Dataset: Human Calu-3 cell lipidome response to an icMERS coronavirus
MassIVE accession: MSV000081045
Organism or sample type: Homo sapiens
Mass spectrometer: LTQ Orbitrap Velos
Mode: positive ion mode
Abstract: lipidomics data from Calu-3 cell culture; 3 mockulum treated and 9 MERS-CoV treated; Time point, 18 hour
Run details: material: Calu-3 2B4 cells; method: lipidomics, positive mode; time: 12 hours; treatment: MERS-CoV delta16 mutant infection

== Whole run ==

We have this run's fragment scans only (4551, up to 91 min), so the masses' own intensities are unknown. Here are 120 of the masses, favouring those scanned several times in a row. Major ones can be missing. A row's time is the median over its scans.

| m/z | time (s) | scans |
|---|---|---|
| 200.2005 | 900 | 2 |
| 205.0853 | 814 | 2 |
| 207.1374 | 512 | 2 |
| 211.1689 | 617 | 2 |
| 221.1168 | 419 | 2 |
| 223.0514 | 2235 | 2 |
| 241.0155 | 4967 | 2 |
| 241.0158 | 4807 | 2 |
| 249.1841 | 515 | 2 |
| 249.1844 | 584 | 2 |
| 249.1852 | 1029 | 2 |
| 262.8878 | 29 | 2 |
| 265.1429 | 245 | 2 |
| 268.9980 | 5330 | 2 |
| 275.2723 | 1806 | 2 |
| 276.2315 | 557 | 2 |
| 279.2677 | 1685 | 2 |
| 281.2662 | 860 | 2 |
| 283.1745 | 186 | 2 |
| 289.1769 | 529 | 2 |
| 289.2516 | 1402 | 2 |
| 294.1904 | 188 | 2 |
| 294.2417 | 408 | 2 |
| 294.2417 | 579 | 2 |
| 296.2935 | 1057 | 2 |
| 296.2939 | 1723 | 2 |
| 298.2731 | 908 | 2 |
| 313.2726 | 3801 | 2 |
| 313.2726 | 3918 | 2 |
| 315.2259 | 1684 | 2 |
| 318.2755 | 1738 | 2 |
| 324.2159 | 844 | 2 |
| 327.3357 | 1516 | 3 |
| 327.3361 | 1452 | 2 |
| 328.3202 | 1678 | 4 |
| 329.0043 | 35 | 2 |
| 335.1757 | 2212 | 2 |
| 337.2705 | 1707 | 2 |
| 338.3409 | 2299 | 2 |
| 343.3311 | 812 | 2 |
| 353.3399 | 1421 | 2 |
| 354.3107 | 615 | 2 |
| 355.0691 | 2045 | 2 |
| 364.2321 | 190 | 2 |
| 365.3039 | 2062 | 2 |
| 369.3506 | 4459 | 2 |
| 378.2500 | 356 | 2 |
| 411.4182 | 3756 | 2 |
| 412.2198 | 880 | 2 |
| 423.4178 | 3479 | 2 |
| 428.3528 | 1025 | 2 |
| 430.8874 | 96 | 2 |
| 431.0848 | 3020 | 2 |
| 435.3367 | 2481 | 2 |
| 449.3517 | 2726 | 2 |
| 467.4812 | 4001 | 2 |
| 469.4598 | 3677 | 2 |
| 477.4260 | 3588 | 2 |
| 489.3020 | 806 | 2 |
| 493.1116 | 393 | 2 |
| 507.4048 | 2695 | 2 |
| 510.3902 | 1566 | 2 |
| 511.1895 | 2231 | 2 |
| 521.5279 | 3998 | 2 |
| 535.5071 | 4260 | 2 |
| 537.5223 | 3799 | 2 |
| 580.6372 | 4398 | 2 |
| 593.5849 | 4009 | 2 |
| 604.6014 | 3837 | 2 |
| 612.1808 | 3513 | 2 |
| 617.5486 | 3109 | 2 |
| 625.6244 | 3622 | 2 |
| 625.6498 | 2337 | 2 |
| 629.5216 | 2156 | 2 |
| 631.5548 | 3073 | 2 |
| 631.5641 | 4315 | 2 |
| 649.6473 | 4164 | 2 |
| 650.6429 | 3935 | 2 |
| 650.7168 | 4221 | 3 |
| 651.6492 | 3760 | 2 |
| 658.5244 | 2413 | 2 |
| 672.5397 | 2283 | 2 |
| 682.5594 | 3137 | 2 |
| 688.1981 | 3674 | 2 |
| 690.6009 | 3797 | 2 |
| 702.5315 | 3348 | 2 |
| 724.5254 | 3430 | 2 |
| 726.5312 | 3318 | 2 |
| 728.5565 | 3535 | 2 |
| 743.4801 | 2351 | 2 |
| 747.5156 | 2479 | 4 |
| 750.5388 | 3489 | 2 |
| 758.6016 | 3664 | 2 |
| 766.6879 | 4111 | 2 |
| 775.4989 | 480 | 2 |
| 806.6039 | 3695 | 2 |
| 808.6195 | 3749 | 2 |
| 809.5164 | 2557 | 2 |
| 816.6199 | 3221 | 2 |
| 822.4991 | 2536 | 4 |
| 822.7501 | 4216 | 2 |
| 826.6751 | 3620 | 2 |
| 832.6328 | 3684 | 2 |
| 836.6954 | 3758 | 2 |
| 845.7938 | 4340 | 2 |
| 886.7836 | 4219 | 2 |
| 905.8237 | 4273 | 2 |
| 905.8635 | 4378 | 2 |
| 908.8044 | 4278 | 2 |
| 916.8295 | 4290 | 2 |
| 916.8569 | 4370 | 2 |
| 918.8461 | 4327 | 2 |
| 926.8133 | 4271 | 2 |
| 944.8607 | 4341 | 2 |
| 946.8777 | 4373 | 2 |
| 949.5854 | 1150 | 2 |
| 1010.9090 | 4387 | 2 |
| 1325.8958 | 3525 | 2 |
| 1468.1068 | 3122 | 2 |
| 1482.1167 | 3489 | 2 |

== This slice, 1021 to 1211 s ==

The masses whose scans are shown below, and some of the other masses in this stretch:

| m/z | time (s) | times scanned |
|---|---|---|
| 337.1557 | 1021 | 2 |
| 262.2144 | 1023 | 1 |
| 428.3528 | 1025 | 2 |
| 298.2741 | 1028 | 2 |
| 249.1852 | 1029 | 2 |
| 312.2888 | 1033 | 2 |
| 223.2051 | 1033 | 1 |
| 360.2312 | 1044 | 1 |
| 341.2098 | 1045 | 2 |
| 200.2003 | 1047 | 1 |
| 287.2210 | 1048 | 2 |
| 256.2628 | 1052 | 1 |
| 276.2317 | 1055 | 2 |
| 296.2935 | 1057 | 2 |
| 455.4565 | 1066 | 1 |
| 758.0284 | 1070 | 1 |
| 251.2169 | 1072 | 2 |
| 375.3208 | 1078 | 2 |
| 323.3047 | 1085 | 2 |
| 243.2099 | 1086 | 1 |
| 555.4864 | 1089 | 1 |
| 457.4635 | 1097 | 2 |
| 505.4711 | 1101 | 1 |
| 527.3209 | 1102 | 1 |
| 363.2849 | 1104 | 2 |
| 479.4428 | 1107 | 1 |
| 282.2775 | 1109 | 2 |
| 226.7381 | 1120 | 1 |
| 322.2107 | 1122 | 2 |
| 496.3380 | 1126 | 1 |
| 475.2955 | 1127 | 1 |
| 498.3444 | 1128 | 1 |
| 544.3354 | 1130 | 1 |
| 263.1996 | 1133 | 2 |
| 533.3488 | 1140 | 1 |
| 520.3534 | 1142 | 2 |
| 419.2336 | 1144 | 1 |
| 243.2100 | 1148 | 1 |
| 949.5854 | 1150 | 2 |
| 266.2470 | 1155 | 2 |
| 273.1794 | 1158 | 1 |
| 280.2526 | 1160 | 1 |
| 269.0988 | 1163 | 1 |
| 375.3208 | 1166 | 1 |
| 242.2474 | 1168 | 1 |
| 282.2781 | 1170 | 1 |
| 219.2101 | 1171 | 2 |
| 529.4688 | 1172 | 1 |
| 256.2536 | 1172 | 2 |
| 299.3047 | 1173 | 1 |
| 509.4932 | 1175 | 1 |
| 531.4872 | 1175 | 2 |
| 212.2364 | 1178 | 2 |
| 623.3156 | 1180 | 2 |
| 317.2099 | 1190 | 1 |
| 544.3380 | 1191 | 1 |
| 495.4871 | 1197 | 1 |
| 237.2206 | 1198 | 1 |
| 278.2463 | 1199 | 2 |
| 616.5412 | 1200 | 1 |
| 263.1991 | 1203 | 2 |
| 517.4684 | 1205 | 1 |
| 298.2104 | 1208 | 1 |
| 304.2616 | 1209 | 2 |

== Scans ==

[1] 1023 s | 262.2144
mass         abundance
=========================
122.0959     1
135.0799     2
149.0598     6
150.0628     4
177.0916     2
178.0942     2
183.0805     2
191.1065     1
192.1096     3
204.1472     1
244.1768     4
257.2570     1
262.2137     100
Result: Small ions: 135.0799 C9H11O+, 122.0959 C8H12N+.

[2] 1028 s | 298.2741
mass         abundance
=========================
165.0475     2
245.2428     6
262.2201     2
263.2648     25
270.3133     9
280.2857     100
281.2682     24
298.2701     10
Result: The ion is C18H36NO2+. This scan alone may not settle the call. Much of the strong signal is not assigned to this ion.

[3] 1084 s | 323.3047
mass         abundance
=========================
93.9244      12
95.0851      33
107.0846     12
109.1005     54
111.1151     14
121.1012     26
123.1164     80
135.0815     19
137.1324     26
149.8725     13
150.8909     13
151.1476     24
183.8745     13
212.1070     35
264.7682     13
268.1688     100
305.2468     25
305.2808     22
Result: Tentative composition C20H39N2O+. This scan alone may not settle the call.

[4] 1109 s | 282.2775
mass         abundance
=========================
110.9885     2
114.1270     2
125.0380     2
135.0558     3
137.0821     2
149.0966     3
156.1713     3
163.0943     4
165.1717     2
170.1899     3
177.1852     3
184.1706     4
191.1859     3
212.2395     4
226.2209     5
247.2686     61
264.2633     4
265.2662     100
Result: The ion is C18H36NO+. This scan alone may not settle the call. Much of the strong signal is not assigned to this ion.

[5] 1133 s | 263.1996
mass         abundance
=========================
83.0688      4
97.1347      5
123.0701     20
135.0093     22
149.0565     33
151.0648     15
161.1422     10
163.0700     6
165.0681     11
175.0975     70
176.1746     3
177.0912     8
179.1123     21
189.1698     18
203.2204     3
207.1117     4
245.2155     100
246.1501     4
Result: The ion is C17H27O2+. This scan alone may not settle the call. Much of the strong signal is not assigned to this ion.

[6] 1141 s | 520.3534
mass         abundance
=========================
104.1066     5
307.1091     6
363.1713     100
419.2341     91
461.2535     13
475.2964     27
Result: [M+NH4]+ of C30H47O4P; best candidate, uncertain: bis(2,4-ditert-butylphenyl) ethyl phosphate, CCOP(=O)(Oc1ccc(C(C)(C)C)cc1C(C)(C)C)Oc1ccc(C(C)(C)C)cc1C(C)(C)C. Estimated probability 0.63.
Chance of each structure for C30H47O4P [M+NH4]+:
- bis(2,4-ditert-butylphenyl) ethyl phosphate, CCOP(=O)(Oc1ccc(C(C)(C)C)cc1C(C)(C)C)Oc1ccc(C(C)(C)C)cc1C(C)(C)C (63%)
- something else (37%)
Peak assignments:
- m/z 475.2964 C28H44O4P+ (C2H7N lost)
- m/z 419.2341 C24H36O4P+ (C6H15N lost)
- m/z 363.1713 C20H28O4P+ (C10H23N lost)
- m/z 307.1091 C16H20O4P+

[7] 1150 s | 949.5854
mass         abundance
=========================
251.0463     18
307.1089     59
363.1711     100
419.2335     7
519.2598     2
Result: Tentative composition C56H87O8P2+. Estimated probability 0.68.
Peak assignments:
- m/z 419.2335 C24H36O4P+
- m/z 363.1711 C20H28O4P+
- m/z 307.1089 C16H20O4P+
- m/z 251.0463 C12H12O4P+

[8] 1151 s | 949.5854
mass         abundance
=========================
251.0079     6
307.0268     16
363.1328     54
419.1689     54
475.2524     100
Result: Tentative composition C56H87O8P2+. This ion alone may not settle the call. Estimated probability 0.71.
Peak assignments:
- m/z 363.1328 C12H29O8P2+
- m/z 307.0268 C14H13O4P2+
- m/z 251.0079 C4H13O8P2+

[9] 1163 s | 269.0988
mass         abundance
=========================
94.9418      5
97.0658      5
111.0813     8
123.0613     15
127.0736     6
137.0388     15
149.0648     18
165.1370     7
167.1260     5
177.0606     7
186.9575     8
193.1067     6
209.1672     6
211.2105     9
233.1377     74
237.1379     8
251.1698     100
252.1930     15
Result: Tentative composition C17H17OS+. This scan alone may not settle the call.

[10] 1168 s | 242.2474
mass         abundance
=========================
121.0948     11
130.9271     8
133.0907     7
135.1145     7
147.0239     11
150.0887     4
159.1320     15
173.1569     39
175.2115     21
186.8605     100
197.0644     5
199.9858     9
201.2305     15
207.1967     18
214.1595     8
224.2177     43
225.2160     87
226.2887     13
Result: Tentative composition C15H32NO+. This scan alone may not settle the call.

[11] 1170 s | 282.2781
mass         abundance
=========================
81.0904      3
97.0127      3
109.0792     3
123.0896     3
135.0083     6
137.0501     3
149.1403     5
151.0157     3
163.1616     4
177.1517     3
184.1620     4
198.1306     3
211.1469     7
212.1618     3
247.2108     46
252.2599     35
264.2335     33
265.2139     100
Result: Tentative composition C18H36NO+.

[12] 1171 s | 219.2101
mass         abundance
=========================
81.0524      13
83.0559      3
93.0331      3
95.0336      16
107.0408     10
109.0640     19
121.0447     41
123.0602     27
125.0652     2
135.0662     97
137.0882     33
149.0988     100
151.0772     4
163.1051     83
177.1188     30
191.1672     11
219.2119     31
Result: The ion is C16H27+. This scan alone may not settle the call. Much of the strong signal is not assigned to this ion.

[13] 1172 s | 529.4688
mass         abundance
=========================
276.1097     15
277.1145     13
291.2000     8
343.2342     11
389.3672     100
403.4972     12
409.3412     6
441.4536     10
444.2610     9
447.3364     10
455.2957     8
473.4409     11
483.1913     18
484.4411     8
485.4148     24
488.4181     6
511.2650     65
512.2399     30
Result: Tentative composition C32H62N2NaO2+. This ion alone may not settle the call.

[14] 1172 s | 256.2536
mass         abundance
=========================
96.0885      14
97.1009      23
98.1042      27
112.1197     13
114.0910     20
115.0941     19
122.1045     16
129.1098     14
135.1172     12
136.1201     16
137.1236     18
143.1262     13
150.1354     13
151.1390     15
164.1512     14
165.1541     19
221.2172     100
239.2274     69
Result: Losses from the precursor: NH3 to 239.2274, H2O + NH3 to 221.2172.

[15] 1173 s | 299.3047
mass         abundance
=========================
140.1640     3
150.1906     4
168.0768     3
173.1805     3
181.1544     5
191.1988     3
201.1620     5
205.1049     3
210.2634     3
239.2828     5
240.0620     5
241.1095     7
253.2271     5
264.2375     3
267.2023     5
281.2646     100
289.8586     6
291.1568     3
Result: Tentative composition C18H39N2O+. Much of the strong signal is not assigned to this ion.

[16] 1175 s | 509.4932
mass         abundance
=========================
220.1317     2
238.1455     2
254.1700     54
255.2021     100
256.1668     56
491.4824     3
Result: Tentative composition C32H63N2O2+. What was isolated is the M+2 isotope of that ion.

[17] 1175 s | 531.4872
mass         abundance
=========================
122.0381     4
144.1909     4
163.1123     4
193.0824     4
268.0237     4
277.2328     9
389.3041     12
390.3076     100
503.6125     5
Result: Tentative composition C34H63N2O2+. This scan alone may not settle the call. Much of the strong signal is not assigned to this ion.

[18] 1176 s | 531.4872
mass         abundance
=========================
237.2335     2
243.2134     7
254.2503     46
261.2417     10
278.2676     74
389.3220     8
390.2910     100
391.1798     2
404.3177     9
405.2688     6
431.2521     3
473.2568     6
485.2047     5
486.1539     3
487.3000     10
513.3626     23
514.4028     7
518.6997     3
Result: Tentative composition C34H63N2O2+. This scan alone may not settle the call. Much of the strong signal is not assigned to this ion.

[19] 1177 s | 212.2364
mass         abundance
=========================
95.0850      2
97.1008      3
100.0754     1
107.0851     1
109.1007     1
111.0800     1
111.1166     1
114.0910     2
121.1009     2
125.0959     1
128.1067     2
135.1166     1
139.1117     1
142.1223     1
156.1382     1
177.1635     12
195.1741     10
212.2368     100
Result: Small ions: 111.1166 C8H15+, 97.1008 C7H13+.

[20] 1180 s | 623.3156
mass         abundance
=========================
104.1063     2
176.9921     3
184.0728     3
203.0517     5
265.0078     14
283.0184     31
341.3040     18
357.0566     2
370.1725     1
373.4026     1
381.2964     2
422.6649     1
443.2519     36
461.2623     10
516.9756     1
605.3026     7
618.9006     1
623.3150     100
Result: Probably LPI 18:0, C27H53O12P, as [M+Na]+. Estimated probability 0.74.
Peak assignments:
- m/z 623.3150 C27H53NaO12P+ precursor
- m/z 605.3026 C27H51NaO11P+ (H2O lost)
- m/z 461.2623 C21H43NaO7P+ (C6H10O5 lost)
- m/z 443.2519 C21H41NaO6P+ (C6H12O6 lost)
- m/z 381.2964 C21H42NaO4+
- m/z 357.0566 C11H18O11P+
- m/z 341.3040 C21H41O3+
- m/z 283.0184 C6H13NaO9P+
- m/z 265.0078 C6H11NaO8P+
- m/z 203.0517 C6H12NaO6+
- m/z 176.9921 C3H7NaO5P+

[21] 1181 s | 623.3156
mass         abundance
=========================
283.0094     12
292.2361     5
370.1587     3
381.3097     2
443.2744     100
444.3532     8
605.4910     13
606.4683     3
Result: Tentatively the lipid LPI 18:0 (C27H53O12P, [M+Na]+). This scan alone may not settle the call. Estimated probability 0.69.

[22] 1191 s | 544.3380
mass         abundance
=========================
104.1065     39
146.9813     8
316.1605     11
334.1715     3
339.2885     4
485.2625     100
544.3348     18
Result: Tentatively the lipid LPC 18:1 (C26H52NO7P, [M+Na]+). This scan alone may not settle the call. Estimated probability 0.55.
Peak assignments:
- m/z 544.3348 C26H52NNaO7P+ precursor
- m/z 485.2625 C23H43NaO7P+ (C3H9N lost)
- m/z 146.9813 C2H5NaO4P+
- m/z 104.1065 C5H14NO+

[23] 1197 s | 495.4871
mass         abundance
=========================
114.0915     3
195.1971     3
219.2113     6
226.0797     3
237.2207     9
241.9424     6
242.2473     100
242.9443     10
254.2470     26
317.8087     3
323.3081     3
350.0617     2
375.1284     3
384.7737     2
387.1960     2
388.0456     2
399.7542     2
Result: Tentative composition C31H63N2O2+. Estimated probability 0.80.
Chance of each structure for C31H62N2O2 [M+H]+:
- N-[(pentadecanoylamino)methyl]pentadecanamide, CCCCCCCCCCCCCCC(=O)NCNC(=O)CCCCCCCCCCCCCC (24%)
- something else (76%)
Peak assignments:
- m/z 254.2470 C16H32NO+
- m/z 242.2473 C15H32NO+
- m/z 237.2207 C16H29O+

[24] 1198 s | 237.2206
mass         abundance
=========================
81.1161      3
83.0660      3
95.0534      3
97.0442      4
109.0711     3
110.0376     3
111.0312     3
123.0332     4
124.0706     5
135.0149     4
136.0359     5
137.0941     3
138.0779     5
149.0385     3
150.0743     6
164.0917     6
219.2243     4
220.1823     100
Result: Tentative composition C16H29O+.

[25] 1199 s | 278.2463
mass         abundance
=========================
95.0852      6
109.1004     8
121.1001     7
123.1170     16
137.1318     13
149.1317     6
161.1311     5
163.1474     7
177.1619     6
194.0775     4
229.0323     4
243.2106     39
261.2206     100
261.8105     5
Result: Formula candidates: C18H32NO+ 0.85. If right, neutral C18H31NO, [M+H]+. Assuming C18H32NO+: assigned product ions: 261.2206 C18H29O+, 243.2106 C18H27+, 163.1474 C12H19+, 149.1317 C11H17+, 137.1318 C10H17+, 123.1170 C9H15+, 121.1001 C9H13+, 109.1004 C8H13+, 95.0852 C7H11+. Losses from the precursor: NH3 to 261.2206, H2O + NH3 to 243.2106.

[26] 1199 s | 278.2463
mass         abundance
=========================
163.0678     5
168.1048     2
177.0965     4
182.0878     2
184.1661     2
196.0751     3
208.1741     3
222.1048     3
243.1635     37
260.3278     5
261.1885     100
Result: The ion is C18H32NO+. This scan alone may not settle the call. Much of the strong signal is not assigned to this ion.

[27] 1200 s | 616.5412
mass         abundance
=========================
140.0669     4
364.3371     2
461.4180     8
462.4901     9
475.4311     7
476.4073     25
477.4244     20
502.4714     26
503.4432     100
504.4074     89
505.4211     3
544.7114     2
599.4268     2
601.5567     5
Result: Likely inorganic or metal-containing ion. This scan alone may not settle the call. Estimated probability 0.60.

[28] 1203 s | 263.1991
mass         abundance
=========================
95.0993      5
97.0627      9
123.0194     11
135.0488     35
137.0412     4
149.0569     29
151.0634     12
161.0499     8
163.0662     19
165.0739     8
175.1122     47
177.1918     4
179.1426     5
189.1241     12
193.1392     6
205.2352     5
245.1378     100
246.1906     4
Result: The ion is C17H27O2+. This scan alone may not settle the call. Much of the strong signal is not assigned to this ion.

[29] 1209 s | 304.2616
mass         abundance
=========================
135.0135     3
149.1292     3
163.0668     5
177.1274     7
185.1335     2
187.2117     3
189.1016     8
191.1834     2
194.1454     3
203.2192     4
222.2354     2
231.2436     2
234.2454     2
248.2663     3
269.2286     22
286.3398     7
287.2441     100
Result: Tentative composition C20H34NO+. This scan alone may not settle the call. Much of the strong signal is not assigned to this ion.

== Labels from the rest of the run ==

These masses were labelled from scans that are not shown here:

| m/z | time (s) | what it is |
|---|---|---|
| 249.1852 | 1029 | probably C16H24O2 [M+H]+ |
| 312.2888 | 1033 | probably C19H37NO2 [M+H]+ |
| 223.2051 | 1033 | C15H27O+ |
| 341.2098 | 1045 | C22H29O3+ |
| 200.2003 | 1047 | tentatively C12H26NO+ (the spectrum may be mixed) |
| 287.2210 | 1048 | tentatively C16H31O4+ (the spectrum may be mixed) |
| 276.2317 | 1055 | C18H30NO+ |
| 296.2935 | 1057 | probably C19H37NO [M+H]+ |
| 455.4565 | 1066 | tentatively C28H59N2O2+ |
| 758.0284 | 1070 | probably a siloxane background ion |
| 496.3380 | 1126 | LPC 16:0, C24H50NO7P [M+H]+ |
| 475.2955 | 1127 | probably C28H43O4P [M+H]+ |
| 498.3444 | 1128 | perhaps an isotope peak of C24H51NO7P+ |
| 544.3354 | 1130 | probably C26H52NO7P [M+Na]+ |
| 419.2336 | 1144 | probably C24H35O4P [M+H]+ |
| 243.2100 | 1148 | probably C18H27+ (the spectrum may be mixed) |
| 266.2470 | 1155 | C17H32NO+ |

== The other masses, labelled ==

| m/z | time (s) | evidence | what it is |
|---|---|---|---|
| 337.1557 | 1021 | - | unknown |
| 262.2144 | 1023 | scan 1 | unknown |
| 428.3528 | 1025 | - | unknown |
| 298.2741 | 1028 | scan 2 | probably C18H36NO2+ (the spectrum may be mixed) |
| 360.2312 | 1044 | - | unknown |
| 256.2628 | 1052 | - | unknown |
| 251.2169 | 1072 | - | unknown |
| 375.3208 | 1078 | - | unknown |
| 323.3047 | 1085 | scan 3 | tentatively C20H39N2O+ |
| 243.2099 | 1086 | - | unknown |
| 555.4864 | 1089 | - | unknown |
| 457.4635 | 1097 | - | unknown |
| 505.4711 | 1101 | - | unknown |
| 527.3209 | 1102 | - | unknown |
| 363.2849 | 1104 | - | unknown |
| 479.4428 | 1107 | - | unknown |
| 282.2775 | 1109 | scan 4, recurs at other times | probably C18H36NO+ (the spectrum may be mixed) (perhaps background, or a peak's tail) |
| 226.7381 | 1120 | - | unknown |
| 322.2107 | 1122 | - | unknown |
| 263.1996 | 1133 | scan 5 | probably C17H27O2+ (the spectrum may be mixed) |
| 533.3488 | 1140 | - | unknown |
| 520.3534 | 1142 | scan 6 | tentatively bis(2,4-ditert-butylphenyl) ethyl phosphate, C30H47O4P [M+NH4]+, usually a lab contaminant |
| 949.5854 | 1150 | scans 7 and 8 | tentatively C56H87O8P2+ |
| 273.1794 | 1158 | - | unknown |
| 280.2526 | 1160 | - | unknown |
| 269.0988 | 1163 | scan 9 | tentatively C17H17OS+ |
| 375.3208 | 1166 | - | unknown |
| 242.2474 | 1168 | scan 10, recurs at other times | tentatively C15H32NO+ (perhaps background, or a peak's tail) |
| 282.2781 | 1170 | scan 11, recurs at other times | tentatively C18H36NO+ (perhaps background, or a peak's tail) |
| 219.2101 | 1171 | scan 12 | probably C16H27+ (the spectrum may be mixed) |
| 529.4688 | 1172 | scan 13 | tentatively C32H62N2NaO2+ |
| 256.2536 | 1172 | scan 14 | unknown |
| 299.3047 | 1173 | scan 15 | tentatively C18H39N2O+ (the spectrum may be mixed) |
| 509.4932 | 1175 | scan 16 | perhaps an isotope peak of C32H63N2O2+ |
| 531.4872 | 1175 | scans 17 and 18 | tentatively C34H63N2O2+ (the spectrum may be mixed) |
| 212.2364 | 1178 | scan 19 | unknown |
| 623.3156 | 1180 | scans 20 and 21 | likely LPI 18:0, C27H53O12P [M+Na]+ |
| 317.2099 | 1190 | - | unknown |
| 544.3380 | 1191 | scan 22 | tentatively LPC 18:1, C26H52NO7P [M+Na]+ |
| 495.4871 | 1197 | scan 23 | tentatively C31H63N2O2+ |
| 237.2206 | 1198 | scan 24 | tentatively C16H29O+ |
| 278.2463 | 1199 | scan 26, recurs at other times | probably C18H32NO+ (the spectrum may be mixed) (perhaps background, or a peak's tail) |
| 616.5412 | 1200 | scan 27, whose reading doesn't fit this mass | unknown |
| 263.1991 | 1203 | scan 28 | probably C17H27O2+ (the spectrum may be mixed) |
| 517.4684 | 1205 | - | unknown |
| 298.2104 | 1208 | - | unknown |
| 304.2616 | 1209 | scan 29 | tentatively C20H34NO+ (the spectrum may be mixed) |